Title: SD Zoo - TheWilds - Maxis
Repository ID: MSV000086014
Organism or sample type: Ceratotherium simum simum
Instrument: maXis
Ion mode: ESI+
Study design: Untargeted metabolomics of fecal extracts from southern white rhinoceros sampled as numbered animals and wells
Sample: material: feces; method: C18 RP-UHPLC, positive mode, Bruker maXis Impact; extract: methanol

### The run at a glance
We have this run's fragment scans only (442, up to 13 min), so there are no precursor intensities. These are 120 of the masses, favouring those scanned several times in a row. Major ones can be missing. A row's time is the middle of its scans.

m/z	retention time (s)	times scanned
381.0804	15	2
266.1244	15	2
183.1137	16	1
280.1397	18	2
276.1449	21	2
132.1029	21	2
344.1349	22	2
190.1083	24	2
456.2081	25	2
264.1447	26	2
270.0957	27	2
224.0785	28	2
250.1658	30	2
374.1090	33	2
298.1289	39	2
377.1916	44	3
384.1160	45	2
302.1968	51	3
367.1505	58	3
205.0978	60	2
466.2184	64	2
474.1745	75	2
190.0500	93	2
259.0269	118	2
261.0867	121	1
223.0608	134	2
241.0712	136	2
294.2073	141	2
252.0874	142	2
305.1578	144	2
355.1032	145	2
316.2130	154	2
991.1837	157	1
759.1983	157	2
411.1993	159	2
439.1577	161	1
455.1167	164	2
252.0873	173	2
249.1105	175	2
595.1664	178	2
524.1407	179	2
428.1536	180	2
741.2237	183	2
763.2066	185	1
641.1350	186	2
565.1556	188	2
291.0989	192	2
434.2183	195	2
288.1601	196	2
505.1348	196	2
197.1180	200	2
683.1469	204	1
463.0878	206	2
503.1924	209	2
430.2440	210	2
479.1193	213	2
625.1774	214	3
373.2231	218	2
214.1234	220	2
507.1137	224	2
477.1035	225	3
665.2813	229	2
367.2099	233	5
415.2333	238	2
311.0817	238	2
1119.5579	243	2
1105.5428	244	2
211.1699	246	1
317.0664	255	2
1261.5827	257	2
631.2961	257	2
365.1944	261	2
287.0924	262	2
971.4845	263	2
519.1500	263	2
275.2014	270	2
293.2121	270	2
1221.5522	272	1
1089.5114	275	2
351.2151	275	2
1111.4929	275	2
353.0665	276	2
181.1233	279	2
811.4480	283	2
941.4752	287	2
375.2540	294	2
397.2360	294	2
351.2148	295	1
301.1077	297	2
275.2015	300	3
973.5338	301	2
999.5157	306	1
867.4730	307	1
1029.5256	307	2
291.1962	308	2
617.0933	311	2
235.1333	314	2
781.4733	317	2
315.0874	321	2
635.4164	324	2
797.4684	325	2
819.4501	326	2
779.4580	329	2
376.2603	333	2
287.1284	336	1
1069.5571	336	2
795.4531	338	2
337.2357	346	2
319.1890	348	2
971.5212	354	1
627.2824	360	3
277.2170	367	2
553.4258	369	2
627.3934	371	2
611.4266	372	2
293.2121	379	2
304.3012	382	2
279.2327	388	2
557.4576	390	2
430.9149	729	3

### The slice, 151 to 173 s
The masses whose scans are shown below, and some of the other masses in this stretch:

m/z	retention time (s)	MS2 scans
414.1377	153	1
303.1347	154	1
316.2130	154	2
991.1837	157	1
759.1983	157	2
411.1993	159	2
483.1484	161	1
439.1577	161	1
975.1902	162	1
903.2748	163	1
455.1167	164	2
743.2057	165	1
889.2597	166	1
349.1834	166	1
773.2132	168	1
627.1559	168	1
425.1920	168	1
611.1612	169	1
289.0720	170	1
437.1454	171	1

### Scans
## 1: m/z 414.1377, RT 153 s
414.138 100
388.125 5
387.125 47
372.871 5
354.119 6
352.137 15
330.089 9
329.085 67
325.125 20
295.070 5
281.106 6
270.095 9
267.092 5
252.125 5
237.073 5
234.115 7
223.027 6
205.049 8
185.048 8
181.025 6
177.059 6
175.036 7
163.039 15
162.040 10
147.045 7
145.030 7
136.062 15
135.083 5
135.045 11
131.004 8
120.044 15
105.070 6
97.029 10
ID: Ion formula probably C16H25NNaO10+. This ion alone may not settle the call. Estimated probability 0.76.
Assigned peaks: 97.029: C5H5O2+; 105.070: C8H9+; 135.045: C8H7O2+; 136.062: C4H10NO4+; 145.030: C9H5O2+; 147.045: C9H7O2+; 162.040: C5H8NO5+; 163.039: C9H7O3+; 185.048: C11H7NO2+•; 205.049: C9H10NaO4+; 234.115: C13H16NO3+; 237.073: C10H14NaO5+; 252.125: C13H18NO4+; 270.095: C10H17NNaO6+; 329.085: C12H18NaO9+; 352.137: C15H23NNaO7+; 354.119: C14H21NNaO8+; 414.138: C16H25NNaO10+ (precursor)

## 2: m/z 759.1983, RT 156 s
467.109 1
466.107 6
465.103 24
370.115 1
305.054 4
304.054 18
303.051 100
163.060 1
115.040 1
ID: Ion C32H39O21+, likely [M+H]+ of C32H38O21; structure open. Estimated probability 0.98.
Chance of each structure for C32H38O21 [M+H]+: O=c1c(OC2OC(CO)C(O)C(O)C2OC2OCC(O)C(OC3OC(CO)C(O)C(O)C3O)C2O)c(-c2ccc(O)c(O)c2)oc2cc(O)cc(O)c12 0.07; O=c1c(OC2OC(CO)C(O)C(O)C2OC2OCC(O)C(O)C2O)c(-c2ccc(O)c(O)c2)oc2cc(OC3OC(CO)C(O)C(O)C3O)cc(O)c12 0.04; other 0.89
Assigned peaks: 303.051: C15H11O7+; 465.103: C21H21O12+

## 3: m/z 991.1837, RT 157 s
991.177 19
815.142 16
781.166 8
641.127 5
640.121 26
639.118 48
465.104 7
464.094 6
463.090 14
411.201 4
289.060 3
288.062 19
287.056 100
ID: Ion C39H43O30+, likely [M+H]+ of C39H42O30; structure open. Estimated probability 0.88. Class: Flavonoids.
Assigned peaks: 287.056: C15H11O6+; 411.201: C21H31O8+; 463.090: C21H19O12+; 465.104: C21H21O12+; 781.166: C37H33O19+; 815.142: C29H35O27+

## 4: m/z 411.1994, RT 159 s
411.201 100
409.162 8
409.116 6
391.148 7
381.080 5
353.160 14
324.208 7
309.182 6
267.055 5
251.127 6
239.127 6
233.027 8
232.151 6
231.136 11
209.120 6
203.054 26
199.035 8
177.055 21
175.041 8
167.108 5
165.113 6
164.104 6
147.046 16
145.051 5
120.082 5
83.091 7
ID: Mass differences fit C6H12O6 to 231.136. By mass alone: 120.082 C8H10N+. No formula scored well. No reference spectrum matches.

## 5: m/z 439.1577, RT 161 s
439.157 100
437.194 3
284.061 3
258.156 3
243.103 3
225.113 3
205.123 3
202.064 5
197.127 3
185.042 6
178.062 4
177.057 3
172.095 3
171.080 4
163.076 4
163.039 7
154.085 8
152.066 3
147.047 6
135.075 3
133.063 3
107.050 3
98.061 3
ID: Ion formula probably C19H28NaO10+. A better scan would help confirm this.

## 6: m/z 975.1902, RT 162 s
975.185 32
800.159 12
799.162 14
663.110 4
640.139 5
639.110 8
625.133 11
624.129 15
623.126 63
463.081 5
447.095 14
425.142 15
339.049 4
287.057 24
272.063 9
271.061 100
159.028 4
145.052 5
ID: Ion C39H43O29+, likely [M+H]+ of C39H42O29; structure open. Estimated probability 0.91.
Assigned peaks: 271.061: C15H11O5+; 287.057: C15H11O6+; 425.142: C27H21O5+; 447.095: C21H19O11+; 623.126: C27H27O17+; 799.162: C33H35O23+; 975.185: C39H43O29+ (precursor)

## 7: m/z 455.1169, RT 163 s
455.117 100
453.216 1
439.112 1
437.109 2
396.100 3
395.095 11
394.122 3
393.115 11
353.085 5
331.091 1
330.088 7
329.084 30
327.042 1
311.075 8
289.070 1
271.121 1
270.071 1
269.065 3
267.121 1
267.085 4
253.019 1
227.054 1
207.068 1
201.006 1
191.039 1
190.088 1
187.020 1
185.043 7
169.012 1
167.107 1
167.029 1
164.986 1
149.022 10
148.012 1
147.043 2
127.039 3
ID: Tentatively Licoagroside B, Cc1occc(=O)c1OC1OC(COC(=O)CC(C)(O)CC(=O)O)C(O)C(O)C1O or a related isomer (C18H24O12, [M+Na]+). Estimated probability 0.70. Class: Saccharolipids.
Assigned peaks: 127.039: C6H7O3+; 147.043: C7H8NaO2+; 149.022: C6H6NaO3+; 169.012: C5H6NaO5+; 185.043: C6H10NaO5+; 227.054: C8H12NaO6+; 267.085: C11H16NaO6+; 267.121: C12H20NaO5+; 269.065: C10H14NaO7+; 289.070: C13H14NaO6+; 311.075: C12H16NaO8+; 329.084: C12H18NaO9+; 353.085: C14H18NaO9+; 395.095: C16H20NaO10+; 437.109: C18H22NaO11+; 455.117: C18H24NaO12+ (precursor)

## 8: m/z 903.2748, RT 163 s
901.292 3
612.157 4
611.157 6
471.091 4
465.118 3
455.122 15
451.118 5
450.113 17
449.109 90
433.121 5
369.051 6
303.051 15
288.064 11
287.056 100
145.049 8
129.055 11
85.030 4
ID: Level 2: C39H50O24 | [M+H]+ | CC1OC(OCC2OC(Oc3c(-c4ccc(O)cc4)oc4cc(OC5OC(CO)C(O)C(O)C5OC5OC(C)C(O)C(O)C5O)cc(O)c4c3=O)C(O)C(O)C2O)C(O)C(O)C1O No standard was run, so an isomer is possible.
Assigned peaks: 85.030: C4H5O2+; 129.055: C6H9O3+; 287.056: C15H11O6+; 288.064: C15H12O6+•; 449.109: C21H21O11+

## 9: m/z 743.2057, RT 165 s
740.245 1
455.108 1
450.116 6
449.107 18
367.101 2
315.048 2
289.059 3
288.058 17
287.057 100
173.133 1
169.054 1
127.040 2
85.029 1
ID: The ion is C32H39O20+. Estimated probability 1.00.
Assigned peaks: 287.057: C15H11O6+

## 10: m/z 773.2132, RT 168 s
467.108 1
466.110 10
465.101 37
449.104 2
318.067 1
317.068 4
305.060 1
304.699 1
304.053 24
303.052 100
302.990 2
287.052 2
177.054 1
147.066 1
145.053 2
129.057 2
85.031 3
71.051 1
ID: Ion C33H41O21+, likely [M+H]+ of C33H40O21; structure open. Estimated probability 0.97.
Chance of each structure for C33H40O21 [M+H]+: CC1OC(OC2C(Oc3c(-c4ccc(O)c(O)c4)oc4cc(OC5OC(CO)C(O)C(O)C5O)cc(O)c4c3=O)OC(CO)C(O)C2O)C(O)C(O)C1O 0.08; CC1OC(OCC2OC(Oc3c(-c4ccc(O)cc4)oc4cc(O)c(OC5OC(CO)C(O)C(O)C5O)c(O)c4c3=O)C(O)C(O)C2O)C(O)C(O)C1O 0.04; CC1OC(OCC2OC(Oc3cc(O)c4c(=O)c(OC5OC(CO)C(O)C(O)C5O)c(-c5ccc(O)c(O)c5)oc4c3)C(O)C(O)C2O)C(O)C(O)C1O 0.03; other 0.85
Assigned peaks: 303.052: C15H11O7+

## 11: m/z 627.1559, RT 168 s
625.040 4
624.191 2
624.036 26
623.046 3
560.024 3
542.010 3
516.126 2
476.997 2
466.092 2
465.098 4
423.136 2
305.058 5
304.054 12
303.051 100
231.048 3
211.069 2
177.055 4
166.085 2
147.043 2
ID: The ion is C27H31O17+. Estimated probability 0.99. Class: Flavonoids.
Chance of each structure: Delphinidin 3,5-diglucoside, OCC1OC(Oc2cc3c(OC4OC(CO)C(O)C(O)C4O)cc(O)cc3[o+]c2-c2cc(O)c(O)c(O)c2)C(O)C(O)C1O as [M]+ 0.18; q-Gal-glu, O=c1c(OC2OC(CO)C(O)C(O)C2O)c(-c2ccc(O)c(O)c2)oc2cc(OC3OC(CO)C(O)C(O)C3O)cc(O)c12 as [M+H]+ 0.08; other 0.74
Assigned peaks: 303.051: C15H11O7+

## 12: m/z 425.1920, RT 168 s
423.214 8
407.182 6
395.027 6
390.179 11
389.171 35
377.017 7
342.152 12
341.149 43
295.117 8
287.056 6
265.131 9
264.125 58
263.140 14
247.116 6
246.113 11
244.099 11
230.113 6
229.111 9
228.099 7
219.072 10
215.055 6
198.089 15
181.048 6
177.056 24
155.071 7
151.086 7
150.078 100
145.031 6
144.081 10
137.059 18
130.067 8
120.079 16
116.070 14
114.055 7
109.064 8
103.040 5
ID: Mass differences fit 2 H2O to 389.171, C6H10O5 to 263.140. By mass alone: 155.071 C8H11O3+, 144.081 C10H10N+, 130.067 C9H8N+, 116.070 C5H10NO2+, 114.055 C5H8NO2+, 103.040 C4H7O3+. No formula scored well. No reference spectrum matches.

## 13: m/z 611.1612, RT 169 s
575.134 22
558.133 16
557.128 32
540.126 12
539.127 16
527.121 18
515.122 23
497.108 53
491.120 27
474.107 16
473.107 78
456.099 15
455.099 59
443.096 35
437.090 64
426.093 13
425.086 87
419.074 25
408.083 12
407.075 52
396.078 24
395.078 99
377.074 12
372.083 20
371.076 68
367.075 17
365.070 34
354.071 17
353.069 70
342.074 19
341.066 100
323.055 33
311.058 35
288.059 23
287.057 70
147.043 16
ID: The ion is C27H31O16+.

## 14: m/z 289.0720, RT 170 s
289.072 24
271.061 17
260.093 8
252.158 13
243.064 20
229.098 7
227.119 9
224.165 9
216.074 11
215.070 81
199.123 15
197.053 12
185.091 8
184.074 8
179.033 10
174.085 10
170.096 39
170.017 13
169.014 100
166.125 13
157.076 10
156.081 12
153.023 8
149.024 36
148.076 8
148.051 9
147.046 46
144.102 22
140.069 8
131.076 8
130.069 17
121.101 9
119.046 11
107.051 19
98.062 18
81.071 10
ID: The ion is C15H13O6+.

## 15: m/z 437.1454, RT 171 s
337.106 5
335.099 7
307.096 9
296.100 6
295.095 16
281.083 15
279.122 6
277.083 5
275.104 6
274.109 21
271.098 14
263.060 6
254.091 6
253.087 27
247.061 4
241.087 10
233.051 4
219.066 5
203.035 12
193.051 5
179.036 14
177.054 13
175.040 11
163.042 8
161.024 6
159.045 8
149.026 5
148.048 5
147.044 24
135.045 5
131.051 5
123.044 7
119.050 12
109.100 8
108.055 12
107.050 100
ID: Formula C21H24O10, ion [M+H]+. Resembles Coatlin A (O=C(c1ccc(O)c(C2OC(CO)C(O)C(O)C2O)c1O)C(O)Cc1ccc(O)cc1) but not peak for peak; possibly an isomer. The spectrum does not separate it from O=C(Cc1ccc(O)cc1)C(O)c1ccc(O)c(C2OC(CO)C(O)C(O)C2O)c1O.
Assigned peaks: 107.050: C7H7O+; 119.050: C8H7O+; 123.044: C7H7O2+; 131.051: C9H7O+; 135.045: C8H7O2+; 147.044: C9H7O2+; 159.045: C10H7O2+; 161.024: C9H5O3+; 175.040: C10H7O3+; 203.035: C11H7O4+; 241.087: C15H13O3+; 247.061: C13H11O5+; 253.087: C16H13O3+; 271.098: C16H15O4+

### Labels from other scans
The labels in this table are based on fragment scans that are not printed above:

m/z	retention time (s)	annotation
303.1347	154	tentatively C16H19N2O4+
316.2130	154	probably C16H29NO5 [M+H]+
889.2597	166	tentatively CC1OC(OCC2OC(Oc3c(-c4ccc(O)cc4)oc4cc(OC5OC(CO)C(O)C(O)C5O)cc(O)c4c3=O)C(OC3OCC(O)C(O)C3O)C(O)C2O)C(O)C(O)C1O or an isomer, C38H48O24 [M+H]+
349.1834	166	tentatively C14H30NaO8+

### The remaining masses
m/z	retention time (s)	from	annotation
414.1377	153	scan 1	tentatively C16H25NNaO10+
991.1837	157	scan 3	probably C39H42O30 [M+H]+
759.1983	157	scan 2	probably C32H38O21 [M+H]+
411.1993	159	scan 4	not assigned
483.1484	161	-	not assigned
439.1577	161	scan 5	tentatively C19H28NaO10+
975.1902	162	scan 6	probably C39H42O29 [M+H]+
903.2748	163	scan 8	putatively CC1OC(OCC2OC(Oc3c(-c4ccc(O)cc4)oc4cc(OC5OC(CO)C(O)C(O)C5OC5OC(C)C(O)C(O)C5O)cc(O)c4c3=O)C(O)C(O)C2O)C(O)C(O)C1O or an isomer, C39H50O24 [M+H]+
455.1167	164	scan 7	tentatively Licoagroside B or an isomer, C18H24O12 [M+Na]+
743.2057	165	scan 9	C32H39O20+
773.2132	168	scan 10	probably C33H40O21 [M+H]+
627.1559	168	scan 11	C27H31O17+
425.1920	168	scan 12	not assigned
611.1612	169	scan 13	probably C27H31O16+
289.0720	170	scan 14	probably C15H13O6+
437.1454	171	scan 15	tentatively Coatlin A or an isomer, C21H24O10 [M+H]+